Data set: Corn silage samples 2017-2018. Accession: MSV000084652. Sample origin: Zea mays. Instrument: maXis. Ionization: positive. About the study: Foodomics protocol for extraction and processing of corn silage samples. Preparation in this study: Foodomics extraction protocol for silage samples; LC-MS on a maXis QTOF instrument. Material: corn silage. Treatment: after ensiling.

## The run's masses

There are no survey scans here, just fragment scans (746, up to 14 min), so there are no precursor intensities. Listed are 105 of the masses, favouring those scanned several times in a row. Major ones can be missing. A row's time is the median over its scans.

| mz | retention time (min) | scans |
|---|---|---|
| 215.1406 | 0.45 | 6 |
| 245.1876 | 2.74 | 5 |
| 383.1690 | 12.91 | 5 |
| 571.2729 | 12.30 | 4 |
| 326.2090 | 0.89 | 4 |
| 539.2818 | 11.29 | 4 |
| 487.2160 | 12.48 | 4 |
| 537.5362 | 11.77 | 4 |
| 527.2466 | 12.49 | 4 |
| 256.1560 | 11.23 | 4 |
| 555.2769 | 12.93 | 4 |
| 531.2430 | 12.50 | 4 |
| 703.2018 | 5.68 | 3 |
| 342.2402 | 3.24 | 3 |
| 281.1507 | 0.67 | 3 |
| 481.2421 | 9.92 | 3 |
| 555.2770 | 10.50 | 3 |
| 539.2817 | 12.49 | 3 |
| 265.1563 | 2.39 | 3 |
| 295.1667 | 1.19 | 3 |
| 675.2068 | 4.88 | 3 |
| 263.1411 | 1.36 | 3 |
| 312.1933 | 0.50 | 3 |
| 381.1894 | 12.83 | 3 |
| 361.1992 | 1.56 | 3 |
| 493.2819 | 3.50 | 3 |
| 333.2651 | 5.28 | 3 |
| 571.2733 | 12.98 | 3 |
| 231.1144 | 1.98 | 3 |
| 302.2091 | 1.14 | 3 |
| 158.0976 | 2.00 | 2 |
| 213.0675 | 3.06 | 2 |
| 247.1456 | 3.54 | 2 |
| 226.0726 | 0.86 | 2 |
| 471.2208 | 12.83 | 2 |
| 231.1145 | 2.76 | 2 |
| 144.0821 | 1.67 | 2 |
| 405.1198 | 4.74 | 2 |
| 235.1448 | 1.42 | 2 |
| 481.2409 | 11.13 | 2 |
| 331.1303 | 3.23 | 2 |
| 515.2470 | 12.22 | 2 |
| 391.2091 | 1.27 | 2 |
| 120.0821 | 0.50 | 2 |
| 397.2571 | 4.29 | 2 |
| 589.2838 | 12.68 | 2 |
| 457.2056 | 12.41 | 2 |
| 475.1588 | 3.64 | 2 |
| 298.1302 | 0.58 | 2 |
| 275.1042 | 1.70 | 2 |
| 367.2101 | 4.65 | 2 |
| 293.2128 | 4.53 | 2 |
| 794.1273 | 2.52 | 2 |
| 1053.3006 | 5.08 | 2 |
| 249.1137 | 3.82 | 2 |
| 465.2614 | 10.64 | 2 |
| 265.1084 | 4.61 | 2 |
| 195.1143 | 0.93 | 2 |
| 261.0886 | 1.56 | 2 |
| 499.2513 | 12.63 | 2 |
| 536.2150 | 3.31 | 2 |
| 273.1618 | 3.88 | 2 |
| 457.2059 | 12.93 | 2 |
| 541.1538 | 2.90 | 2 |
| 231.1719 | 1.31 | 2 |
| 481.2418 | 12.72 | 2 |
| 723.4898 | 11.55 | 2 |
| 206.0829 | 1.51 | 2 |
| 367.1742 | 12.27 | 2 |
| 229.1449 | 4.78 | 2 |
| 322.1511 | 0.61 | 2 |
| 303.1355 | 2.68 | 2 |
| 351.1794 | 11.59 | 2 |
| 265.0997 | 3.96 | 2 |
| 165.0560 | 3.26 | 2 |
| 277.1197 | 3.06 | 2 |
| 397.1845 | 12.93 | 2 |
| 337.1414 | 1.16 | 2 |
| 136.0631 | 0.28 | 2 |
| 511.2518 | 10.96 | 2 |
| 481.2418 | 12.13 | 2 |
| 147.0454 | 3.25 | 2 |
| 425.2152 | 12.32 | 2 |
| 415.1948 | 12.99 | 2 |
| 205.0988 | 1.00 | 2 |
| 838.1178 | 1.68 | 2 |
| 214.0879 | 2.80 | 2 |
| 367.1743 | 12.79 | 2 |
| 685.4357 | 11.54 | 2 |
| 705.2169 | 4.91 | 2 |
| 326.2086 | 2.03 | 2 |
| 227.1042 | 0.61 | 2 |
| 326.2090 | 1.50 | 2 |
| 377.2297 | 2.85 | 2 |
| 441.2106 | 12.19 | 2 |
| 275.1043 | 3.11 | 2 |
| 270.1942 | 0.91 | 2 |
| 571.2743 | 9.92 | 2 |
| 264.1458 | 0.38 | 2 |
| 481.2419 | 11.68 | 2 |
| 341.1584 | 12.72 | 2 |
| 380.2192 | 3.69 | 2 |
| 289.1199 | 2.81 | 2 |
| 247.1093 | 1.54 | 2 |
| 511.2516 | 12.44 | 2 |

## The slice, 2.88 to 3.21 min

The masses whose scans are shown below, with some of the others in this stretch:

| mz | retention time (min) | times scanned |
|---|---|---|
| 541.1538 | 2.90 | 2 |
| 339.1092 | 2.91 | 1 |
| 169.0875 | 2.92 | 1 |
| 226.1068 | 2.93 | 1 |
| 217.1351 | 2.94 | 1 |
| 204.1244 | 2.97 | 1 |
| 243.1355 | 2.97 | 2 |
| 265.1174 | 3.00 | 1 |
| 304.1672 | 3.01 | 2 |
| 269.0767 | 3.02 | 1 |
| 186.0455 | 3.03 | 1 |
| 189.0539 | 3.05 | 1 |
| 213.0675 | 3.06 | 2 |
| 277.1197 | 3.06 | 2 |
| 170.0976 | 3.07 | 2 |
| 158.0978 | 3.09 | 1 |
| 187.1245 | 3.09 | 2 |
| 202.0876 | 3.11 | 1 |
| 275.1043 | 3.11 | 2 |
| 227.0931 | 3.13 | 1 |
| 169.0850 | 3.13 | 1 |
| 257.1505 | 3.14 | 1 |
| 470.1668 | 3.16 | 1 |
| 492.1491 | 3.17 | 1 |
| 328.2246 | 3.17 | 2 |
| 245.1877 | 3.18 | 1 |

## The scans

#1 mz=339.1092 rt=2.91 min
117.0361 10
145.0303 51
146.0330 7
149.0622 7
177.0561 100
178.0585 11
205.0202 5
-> Composition C16H19O8+; not identified further. Class: Cinnamic acids and derivatives.
Peaks: 177.0561 = C10H9O3+ loss of C6H10O5 | 149.0622 = C9H9O2+ loss of C7H10O6 | 145.0303 = C9H5O2+ loss of C7H14O6 | 117.0361 = C8H5O+

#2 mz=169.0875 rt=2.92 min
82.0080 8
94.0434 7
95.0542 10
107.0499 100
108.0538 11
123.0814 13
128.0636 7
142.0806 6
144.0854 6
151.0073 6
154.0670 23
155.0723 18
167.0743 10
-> Ion C9H13O3+, likely [M+H]+ of C9H12O3; structure open.
Peaks: 155.0723 = C8H11O3+ loss of CH2 | 123.0814 = C8H11O+ loss of CH2O2 | 107.0499 = C7H7O+ loss of C2H6O2

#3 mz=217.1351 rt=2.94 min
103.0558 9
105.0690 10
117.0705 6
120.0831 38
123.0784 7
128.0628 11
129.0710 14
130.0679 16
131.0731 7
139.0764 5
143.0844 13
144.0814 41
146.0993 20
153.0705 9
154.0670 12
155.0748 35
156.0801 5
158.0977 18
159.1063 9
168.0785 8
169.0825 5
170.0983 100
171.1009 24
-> Ion C13H17N2O+, likely [M+H]+ of C13H16N2O; structure open.
Peaks: 170.0983 = C12H12N+ loss of CH5NO | 158.0977 = C11H12N+ loss of C2H5NO | 154.0670 = C11H8N+ | 153.0705 = C12H9+ | 146.0993 = C10H12N+ loss of C3H5NO | 144.0814 = C10H10N+ loss of C3H7NO | 130.0679 = C9H8N+ loss of C4H9NO | 129.0710 = C10H9+ loss of C3H8N2O | 120.0831 = C8H10N+ loss of C5H7NO | 117.0705 = C9H9+ loss of C4H8N2O | 103.0558 = C8H7+ loss of C5H10N2O

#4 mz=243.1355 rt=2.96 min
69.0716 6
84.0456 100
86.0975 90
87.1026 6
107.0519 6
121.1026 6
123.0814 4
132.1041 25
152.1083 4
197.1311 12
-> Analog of Pro-ile (CCC(C)C(NC(=O)C1CCCN1)C(=O)O); mass difference +13.9793, +O -H2. So [M+H]+ of C11H18N2O4. The link is tentative.
Peaks: 197.1311 = C10H17N2O2+ loss of CH2O2 | 132.1041 = C6H14NO2+ loss of C5H5NO2 | 123.0814 = C8H11O+ loss of C3H8N2O3 | 86.0975 = C5H12N+ loss of C6H7NO4 | 84.0456 = C4H6NO+ loss of C7H13NO3 | 69.0716 = C5H9+ loss of C6H10N2O4

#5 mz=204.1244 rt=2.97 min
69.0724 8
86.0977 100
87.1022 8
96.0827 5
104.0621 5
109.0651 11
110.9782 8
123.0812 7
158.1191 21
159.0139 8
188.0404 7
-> Composition C9H18NO4+; not identified further.
Peaks: 158.1191 = C8H16NO2+ loss of CH2O2 | 123.0812 = C8H11O+ | 109.0651 = C7H9O+ | 96.0827 = C6H10N+ loss of C3H8O4 | 86.0977 = C5H12N+ loss of C4H6O4

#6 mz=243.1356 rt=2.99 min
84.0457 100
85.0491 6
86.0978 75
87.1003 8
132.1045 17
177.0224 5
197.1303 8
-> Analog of Pro-ile (CCC(C)C(NC(=O)C1CCCN1)C(=O)O); mass difference +13.9793, +O -H2. Ion C11H19N2O4+, neutral C11H18N2O4. The scaffold is a hypothesis.
Peaks: 197.1303 = C10H17N2O2+ loss of CH2O2 | 132.1045 = C6H14NO2+ loss of C5H5NO2 | 86.0978 = C5H12N+ loss of C6H7NO4 | 84.0457 = C4H6NO+ loss of C7H13NO3

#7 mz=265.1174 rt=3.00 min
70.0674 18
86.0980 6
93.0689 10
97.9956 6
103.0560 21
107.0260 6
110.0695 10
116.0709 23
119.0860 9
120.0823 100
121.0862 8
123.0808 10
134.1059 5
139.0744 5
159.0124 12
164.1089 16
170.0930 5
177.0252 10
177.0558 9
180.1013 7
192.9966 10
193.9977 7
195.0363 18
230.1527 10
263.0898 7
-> Comes out with scan 4, and together they fit one molecule, C11H18N2O4, as [M+H]+ there and [M+Na]+ here. So this ion is probably C11H18N2NaO4+.
Peaks: 180.1013 = C8H15NNaO2+ loss of C3H3NO2 | 177.0558 = C10H9O3+ | 164.1089 = C10H14NO+ loss of CH4NNaO3 | 139.0744 = C6H12NaO2+ loss of C5H6N2O2 | 120.0823 = C8H10N+ loss of C3H8NNaO4 | 119.0860 = C9H11+ loss of C2H7N2NaO4 | 116.0709 = C5H10NO2+ loss of C6H8NNaO2 | 107.0260 = C5H3N2O+ | 103.0560 = C8H7+ | 86.0980 = C5H12N+ loss of C6H6NNaO4 | 70.0674 = C4H8N+ loss of C7H10NNaO4

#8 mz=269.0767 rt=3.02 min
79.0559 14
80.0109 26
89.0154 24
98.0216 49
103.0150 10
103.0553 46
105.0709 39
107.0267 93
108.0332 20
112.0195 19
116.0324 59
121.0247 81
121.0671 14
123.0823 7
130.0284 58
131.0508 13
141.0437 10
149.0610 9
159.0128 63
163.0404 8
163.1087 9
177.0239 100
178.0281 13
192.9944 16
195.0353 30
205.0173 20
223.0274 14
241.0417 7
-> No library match. No formula scored well. Small ions: 79.0559 C6H7+.

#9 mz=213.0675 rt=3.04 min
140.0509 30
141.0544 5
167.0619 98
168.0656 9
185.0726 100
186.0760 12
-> Ion C12H9N2O2+, likely [M+H]+ of C12H8N2O2; structure open.
Chance of each structure for C12H8N2O2 [M+H]+: 9H-pyrido[3,4-b]indole-3-carboxylic acid, O=C(O)c1cc2c(cn1)[nH]c1ccccc12 (24%) | 1,6-Phenazinediol, O=c1cccc2[nH]c3c(O)cccc3nc1-2 (5%) | something else (71%)
Peaks: 185.0726 = C11H9N2O+ loss of CO | 167.0619 = C11H7N2+ loss of CH2O2 | 140.0509 = C10H6N+ loss of C2H3NO2

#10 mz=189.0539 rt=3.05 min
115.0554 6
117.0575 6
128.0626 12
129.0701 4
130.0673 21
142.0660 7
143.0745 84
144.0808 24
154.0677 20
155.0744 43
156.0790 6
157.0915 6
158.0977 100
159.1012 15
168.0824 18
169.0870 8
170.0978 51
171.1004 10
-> Composition C9H10NaO3+; not identified further. Another ion of the same compound would help confirm this. Much of the strong signal is not assigned to this ion.

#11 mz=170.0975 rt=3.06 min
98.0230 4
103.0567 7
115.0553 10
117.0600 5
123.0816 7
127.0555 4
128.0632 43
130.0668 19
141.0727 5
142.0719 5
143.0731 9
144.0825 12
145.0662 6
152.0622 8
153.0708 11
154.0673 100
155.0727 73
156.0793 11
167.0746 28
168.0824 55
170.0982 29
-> Composition C12H12N+; not identified further.
Peaks: 170.0982 = precursor | 154.0673 = C11H8N+ loss of CH4 | 153.0708 = C12H9+ loss of NH3 | 144.0825 = C10H10N+ loss of C2H2 | 141.0727 = C11H9+ loss of CH3N | 130.0668 = C9H8N+ loss of C3H4 | 127.0555 = C10H7+ loss of C2H5N | 115.0553 = C9H7+ loss of C3H5N | 103.0567 = C8H7+ loss of C4H5N

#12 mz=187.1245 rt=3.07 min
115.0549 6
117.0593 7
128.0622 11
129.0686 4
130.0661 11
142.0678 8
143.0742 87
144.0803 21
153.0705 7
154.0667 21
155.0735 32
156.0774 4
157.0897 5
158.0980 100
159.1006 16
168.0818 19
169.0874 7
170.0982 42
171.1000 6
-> [M+H]+ of C12H14N2; best candidate, uncertain: Tetrahydroharman, CC1NCCc2c1[nH]c1ccccc21.
Chance of each structure for C12H14N2 [M+H]+: Tetrahydroharman, CC1NCCc2c1[nH]c1ccccc21 (63%) | 1-methyl-2,3,4,5-tetrahydro-1H-pyrido[4,3-b]indole, CC1NCCc2[nH]c3ccccc3c21 (6%) | something else (31%)
Peaks: 170.0982 = C12H12N+ loss of NH3 | 158.0980 = C11H12N+ loss of CH3N | 142.0678 = C10H8N+ loss of C2H7N | 130.0661 = C9H8N+ loss of C3H7N | 115.0549 = C9H7+ loss of C3H8N2

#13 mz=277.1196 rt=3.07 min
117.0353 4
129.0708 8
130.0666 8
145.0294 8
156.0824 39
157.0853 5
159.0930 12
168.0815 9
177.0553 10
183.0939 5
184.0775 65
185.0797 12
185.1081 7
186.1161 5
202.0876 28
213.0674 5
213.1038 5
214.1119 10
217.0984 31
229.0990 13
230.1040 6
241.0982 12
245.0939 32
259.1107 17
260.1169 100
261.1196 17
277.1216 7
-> [M+H]+ of C14H16N2O4; best candidate, uncertain: COc1ccc(-c2nc(C)c(C(C)=O)n2O)cc1OC.
Chance of each structure for C14H16N2O4 [M+H]+: COc1ccc(-c2nc(C)c(C(C)=O)n2O)cc1OC (63%) | CC1CN1C1=CC(=O)c2c(c(CO)c(CO)n2C)C1=O (9%) | something else (28%)
Peaks: 277.1216 = precursor | 259.1107 = C14H15N2O3+ loss of H2O | 245.0939 = C13H13N2O3+ loss of CH4O | 241.0982 = C14H13N2O2+ loss of 2 H2O | 229.0990 = C13H13N2O2+ loss of CH4O2 | 217.0984 = C12H13N2O2+ loss of C2H4O2 | 213.1038 = C13H13N2O+ loss of CH2O2 + H2O | 213.0674 = C12H9N2O2+ | 202.0876 = C12H12NO2+ loss of C2H5NO2 | 185.1081 = C12H13N2+ loss of C2H4O4 | 184.0775 = C12H10NO+ loss of C2H7NO3 | 183.0939 = C12H11N2+ loss of C2H6O4 | 177.0553 = C10H9O3+ loss of C4H8N2O | 168.0815 = C12H10N+ loss of C2H7NO4 | 159.0930 = C10H11N2+ loss of C4H6O4 | 156.0824 = C11H10N+ loss of C3H7NO4 | 145.0294 = C9H5O2+ loss of C5H12N2O2 | 130.0666 = C9H8N+ loss of C5H9NO4 | 129.0708 = C10H9+ loss of C4H8N2O4 | 117.0353 = C8H5O+ loss of C6H12N2O3

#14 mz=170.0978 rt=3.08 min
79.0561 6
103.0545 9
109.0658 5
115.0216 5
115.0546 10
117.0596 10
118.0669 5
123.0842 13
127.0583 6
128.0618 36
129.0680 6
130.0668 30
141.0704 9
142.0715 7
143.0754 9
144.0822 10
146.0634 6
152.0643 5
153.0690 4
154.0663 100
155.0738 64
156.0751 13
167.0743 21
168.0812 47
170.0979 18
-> Elutes with scan 12, and together they fit one molecule, C12H14N2, as [M+H]+ there and [M+H-NH3]+ here. The ion is then C12H12N+.
Peaks: 170.0979 = precursor | 154.0663 = C11H8N+ loss of CH4 | 144.0822 = C10H10N+ loss of C2H2 | 141.0704 = C11H9+ loss of CH3N | 130.0668 = C9H8N+ loss of C3H4 | 118.0669 = C8H8N+ loss of C4H4 | 115.0546 = C9H7+ loss of C3H5N | 103.0545 = C8H7+ loss of C4H5N | 79.0561 = C6H7+ loss of C6H5N

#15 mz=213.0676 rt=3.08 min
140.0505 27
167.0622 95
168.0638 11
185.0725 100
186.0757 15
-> Ion C12H9N2O2+, likely [M+H]+ of C12H8N2O2; structure open.
Chance of each structure for C12H8N2O2 [M+H]+: 9H-pyrido[3,4-b]indole-3-carboxylic acid, O=C(O)c1cc2c(cn1)[nH]c1ccccc12 (24%) | 1,6-Phenazinediol, O=c1cccc2[nH]c3c(O)cccc3nc1-2 (5%) | something else (71%)
Peaks: 185.0725 = C11H9N2O+ loss of CO | 167.0622 = C11H7N2+ loss of CH2O2 | 140.0505 = C10H6N+ loss of C2H3NO2

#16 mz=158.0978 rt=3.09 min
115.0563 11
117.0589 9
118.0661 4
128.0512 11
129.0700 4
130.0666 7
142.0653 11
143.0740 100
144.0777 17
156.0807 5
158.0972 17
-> Composition C11H12N+; not identified further. May be an in-source fragment.
Peaks: 158.0972 = precursor | 142.0653 = C10H8N+ loss of CH4 | 130.0666 = C9H8N+ loss of C2H4 | 129.0700 = C10H9+ loss of CH3N | 128.0512 = C9H6N+ loss of C2H6 | 118.0661 = C8H8N+ loss of C3H4 | 115.0563 = C9H7+ loss of C2H5N

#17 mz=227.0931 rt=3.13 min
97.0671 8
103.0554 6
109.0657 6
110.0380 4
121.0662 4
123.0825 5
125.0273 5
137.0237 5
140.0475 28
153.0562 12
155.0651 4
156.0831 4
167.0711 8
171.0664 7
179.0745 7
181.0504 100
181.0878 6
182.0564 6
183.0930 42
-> Ion C11H15O5+, likely [M+H]+ of C11H14O5; structure open. Class: Organooxygen compounds.
Chance of each structure for C11H14O5 [M+H]+: COc1cc(C(=O)CCO)cc(OC)c1O (49%) | 3-hydroxy-1-(3-hydroxy-4,5-dimethoxyphenyl)propan-1-one, COc1cc(C(=O)CCO)cc(O)c1OC (4%) | something else (47%)
Peaks: 181.0878 = C10H13O3+ loss of CH2O2 | 181.0504 = C9H9O4+ loss of C2H6O | 171.0664 = C8H11O4+ loss of C3H4O | 167.0711 = C9H11O3+ loss of C2H4O2 | 153.0562 = C8H9O3+ loss of C3H6O2 | 137.0237 = C7H5O3+ loss of C4H10O2 | 123.0825 = C8H11O+ loss of C3H4O4 | 121.0662 = C8H9O+ loss of C3H6O4 | 109.0657 = C7H9O+ loss of C4H6O4 | 103.0554 = C8H7+ loss of C3H8O5 | 97.0671 = C6H9O+ loss of C5H6O4

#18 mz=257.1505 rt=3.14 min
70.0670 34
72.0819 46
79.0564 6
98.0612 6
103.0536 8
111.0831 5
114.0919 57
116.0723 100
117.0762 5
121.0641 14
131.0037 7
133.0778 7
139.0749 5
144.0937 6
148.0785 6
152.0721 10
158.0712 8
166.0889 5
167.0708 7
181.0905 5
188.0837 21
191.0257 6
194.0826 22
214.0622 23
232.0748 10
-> Ion C12H21N2O4+, likely [M+H]+ of C12H20N2O4; structure open.
Chance of each structure for C12H20N2O4 [M+H]+: CC(=O)NC(C(=O)N1CCCC1C(=O)O)C(C)C (18%) | something else (82%)
Peaks: 194.0826 = C10H12NO3+ | 167.0708 = C9H11O3+ loss of C3H10N2O | 166.0889 = C9H12NO2+ loss of C3H9NO2 | 152.0721 = C8H10NO2+ loss of C4H11NO2 | 148.0785 = C9H10NO+ | 133.0778 = C8H9N2+ | 116.0723 = C5H10NO2+ loss of C7H11NO2 | 114.0919 = C6H12NO+ loss of C6H9NO3 | 111.0831 = C7H11O+ loss of C5H10N2O3 | 103.0536 = C8H7+ | 98.0612 = C5H8NO+ loss of C7H13NO3 | 79.0564 = C6H7+ loss of C6H14N2O4 | 72.0819 = C4H10N+ loss of C8H11NO4 | 70.0670 = C4H8N+ loss of C8H13NO4

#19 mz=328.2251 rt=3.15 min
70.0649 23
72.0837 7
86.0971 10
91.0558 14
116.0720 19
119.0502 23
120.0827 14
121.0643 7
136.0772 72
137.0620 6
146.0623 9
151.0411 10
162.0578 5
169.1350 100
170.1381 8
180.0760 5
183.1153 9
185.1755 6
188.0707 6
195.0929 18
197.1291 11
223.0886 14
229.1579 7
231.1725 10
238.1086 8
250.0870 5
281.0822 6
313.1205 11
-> Best ion formula, uncertain: C16H30N3O4+.
Chance of each structure for C16H29N3O4 [M+H]+: Pro-Val-Ile, CCC(C)C(NC(=O)C(NC(=O)C1CCCN1)C(C)C)C(=O)O (40%) | something else (60%)
Peaks: 231.1725 = C11H23N2O3+ loss of C5H7NO | 229.1579 = C11H21N2O3+ loss of C5H9NO | 197.1291 = C10H17N2O2+ loss of C6H13NO2 | 183.1153 = C9H15N2O2+ loss of C7H15NO2 | 169.1350 = C9H17N2O+ loss of C7H13NO3 | 162.0578 = C9H8NO2+ | 151.0411 = C8H7O3+ | 146.0623 = C9H8NO+ | 137.0620 = C8H9O2+ loss of C8H21N3O2 | 136.0772 = C8H10NO+ loss of C8H20N2O3 | 120.0827 = C8H10N+ | 119.0502 = C8H7O+ | 116.0720 = C5H10NO2+ | 91.0558 = C7H7+ | 86.0971 = C5H12N+ | 70.0649 = C4H8N+

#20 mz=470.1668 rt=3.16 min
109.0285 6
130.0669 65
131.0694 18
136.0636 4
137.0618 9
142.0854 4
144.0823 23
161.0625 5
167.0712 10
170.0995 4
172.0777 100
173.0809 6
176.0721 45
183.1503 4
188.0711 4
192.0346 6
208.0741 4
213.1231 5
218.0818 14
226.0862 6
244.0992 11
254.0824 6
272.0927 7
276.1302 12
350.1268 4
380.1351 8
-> Ion C21H28NO11+, likely [M+H]+ of C21H27NO11; structure open.
Chance of each structure for C21H27NO11 [M+H]+: O=C(Cc1cn(C2OC(CO)C(O)C2O)c2ccccc12)OCC1OC(O)C(O)C(O)C1O (in silico) (9%) | O=C(O)Cc1cn(C2OCC(O)C(O)C2OC2OC(CO)C(O)C(O)C2O)c2ccccc12 (4%) | O=C(Cc1cn(C2OC(CO)C(O)C2O)c2ccccc12)OC1OC(CO)C(O)C(O)C1O (in silico) (3%) | something else (84%)
Peaks: 350.1268 = C17H20NO7+ loss of C4H8O4 | 272.0927 = C15H14NO4+ loss of C6H14O7 | 254.0824 = C15H12NO3+ | 244.0992 = C14H14NO3+ | 218.0818 = C12H12NO3+ | 188.0711 = C11H10NO2+ | 176.0721 = C10H10NO2+ | 172.0777 = C11H10NO+ | 170.0995 = C12H12N+ | 167.0712 = C9H11O3+ | 161.0625 = C10H9O2+ | 144.0823 = C10H10N+ | 137.0618 = C8H9O2+ | 130.0669 = C9H8N+ | 109.0285 = C6H5O2+

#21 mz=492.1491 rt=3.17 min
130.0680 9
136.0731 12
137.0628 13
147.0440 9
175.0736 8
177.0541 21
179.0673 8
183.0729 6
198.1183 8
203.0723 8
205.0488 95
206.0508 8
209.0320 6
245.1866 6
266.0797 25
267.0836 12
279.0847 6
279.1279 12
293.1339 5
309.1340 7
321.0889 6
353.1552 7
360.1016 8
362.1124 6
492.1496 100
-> Comes out with scan 20, and the two masses fit one molecule, C21H27NO11, as [M+H]+ there and [M+Na]+ here. That would make the ion C21H27NNaO11+.
Peaks: 492.1496 = precursor | 279.0847 = C12H16NaO6+ | 266.0797 = C14H13NNaO3+ | 209.0320 = C6H9O8+ | 205.0488 = C9H10NaO4+ | 203.0723 = C12H11O3+ | 177.0541 = C8H10NaO3+ | 175.0736 = C9H12NaO2+ | 136.0731 = C6H11NNaO+

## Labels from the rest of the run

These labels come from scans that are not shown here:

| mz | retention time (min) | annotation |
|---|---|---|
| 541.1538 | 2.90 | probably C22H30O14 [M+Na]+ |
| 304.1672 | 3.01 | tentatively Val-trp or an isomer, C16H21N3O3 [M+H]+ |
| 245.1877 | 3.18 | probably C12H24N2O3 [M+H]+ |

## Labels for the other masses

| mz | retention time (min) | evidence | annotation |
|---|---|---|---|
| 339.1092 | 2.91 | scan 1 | C16H19O8+ |
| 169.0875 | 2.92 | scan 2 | probably C9H12O3 [M+H]+ |
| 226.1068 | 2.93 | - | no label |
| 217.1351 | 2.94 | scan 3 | probably C13H16N2O [M+H]+ |
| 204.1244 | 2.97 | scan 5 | C9H18NO4+ |
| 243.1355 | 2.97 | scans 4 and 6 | probably C11H18N2O4 [M+H]+ |
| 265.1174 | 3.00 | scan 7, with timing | probably [M+Na]+ of the molecule that gives 243.1355 (C11H18N2O4) |
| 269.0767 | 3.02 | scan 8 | no label |
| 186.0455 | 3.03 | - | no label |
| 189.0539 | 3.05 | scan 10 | probably C9H10NaO3+ (the spectrum may be mixed) |
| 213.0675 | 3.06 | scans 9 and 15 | probably C12H8N2O2 [M+H]+ |
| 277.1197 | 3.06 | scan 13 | tentatively COc1ccc(-c2nc(C)c(C(C)=O)n2O)cc1OC, C14H16N2O4 [M+H]+ |
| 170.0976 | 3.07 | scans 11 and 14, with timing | probably [M+H-NH3]+ of the molecule that gives 187.1245 (tentatively Tetrahydroharman) |
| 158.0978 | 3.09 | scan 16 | C11H12N+ |
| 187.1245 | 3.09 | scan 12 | tentatively Tetrahydroharman, C12H14N2 [M+H]+ |
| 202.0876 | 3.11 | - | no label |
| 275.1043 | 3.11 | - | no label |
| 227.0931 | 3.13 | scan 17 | probably C11H14O5 [M+H]+ |
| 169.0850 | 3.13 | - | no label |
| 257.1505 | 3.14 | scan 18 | probably C12H20N2O4 [M+H]+ |
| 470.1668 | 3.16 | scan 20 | probably C21H27NO11 [M+H]+ |
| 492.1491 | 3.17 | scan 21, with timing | probably [M+Na]+ of the molecule that gives 470.1668 (C21H27NO11) |
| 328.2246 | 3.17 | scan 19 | tentatively C16H30N3O4+ |

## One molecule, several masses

- At 2.97 min, 2 masses probably come from one molecule, C11H18N2O4: 243.1355 [M+H]+ and 265.1174 [M+Na]+.
- At 3.09 min, 2 masses probably come from one molecule, tentatively Tetrahydroharman (C12H14N2): 187.1245 [M+H]+ and 170.0976 [M+H-NH3]+.
- At 3.16 min, 2 masses probably come from one molecule, C21H27NO11: 470.1668 [M+H]+ and 492.1491 [M+Na]+.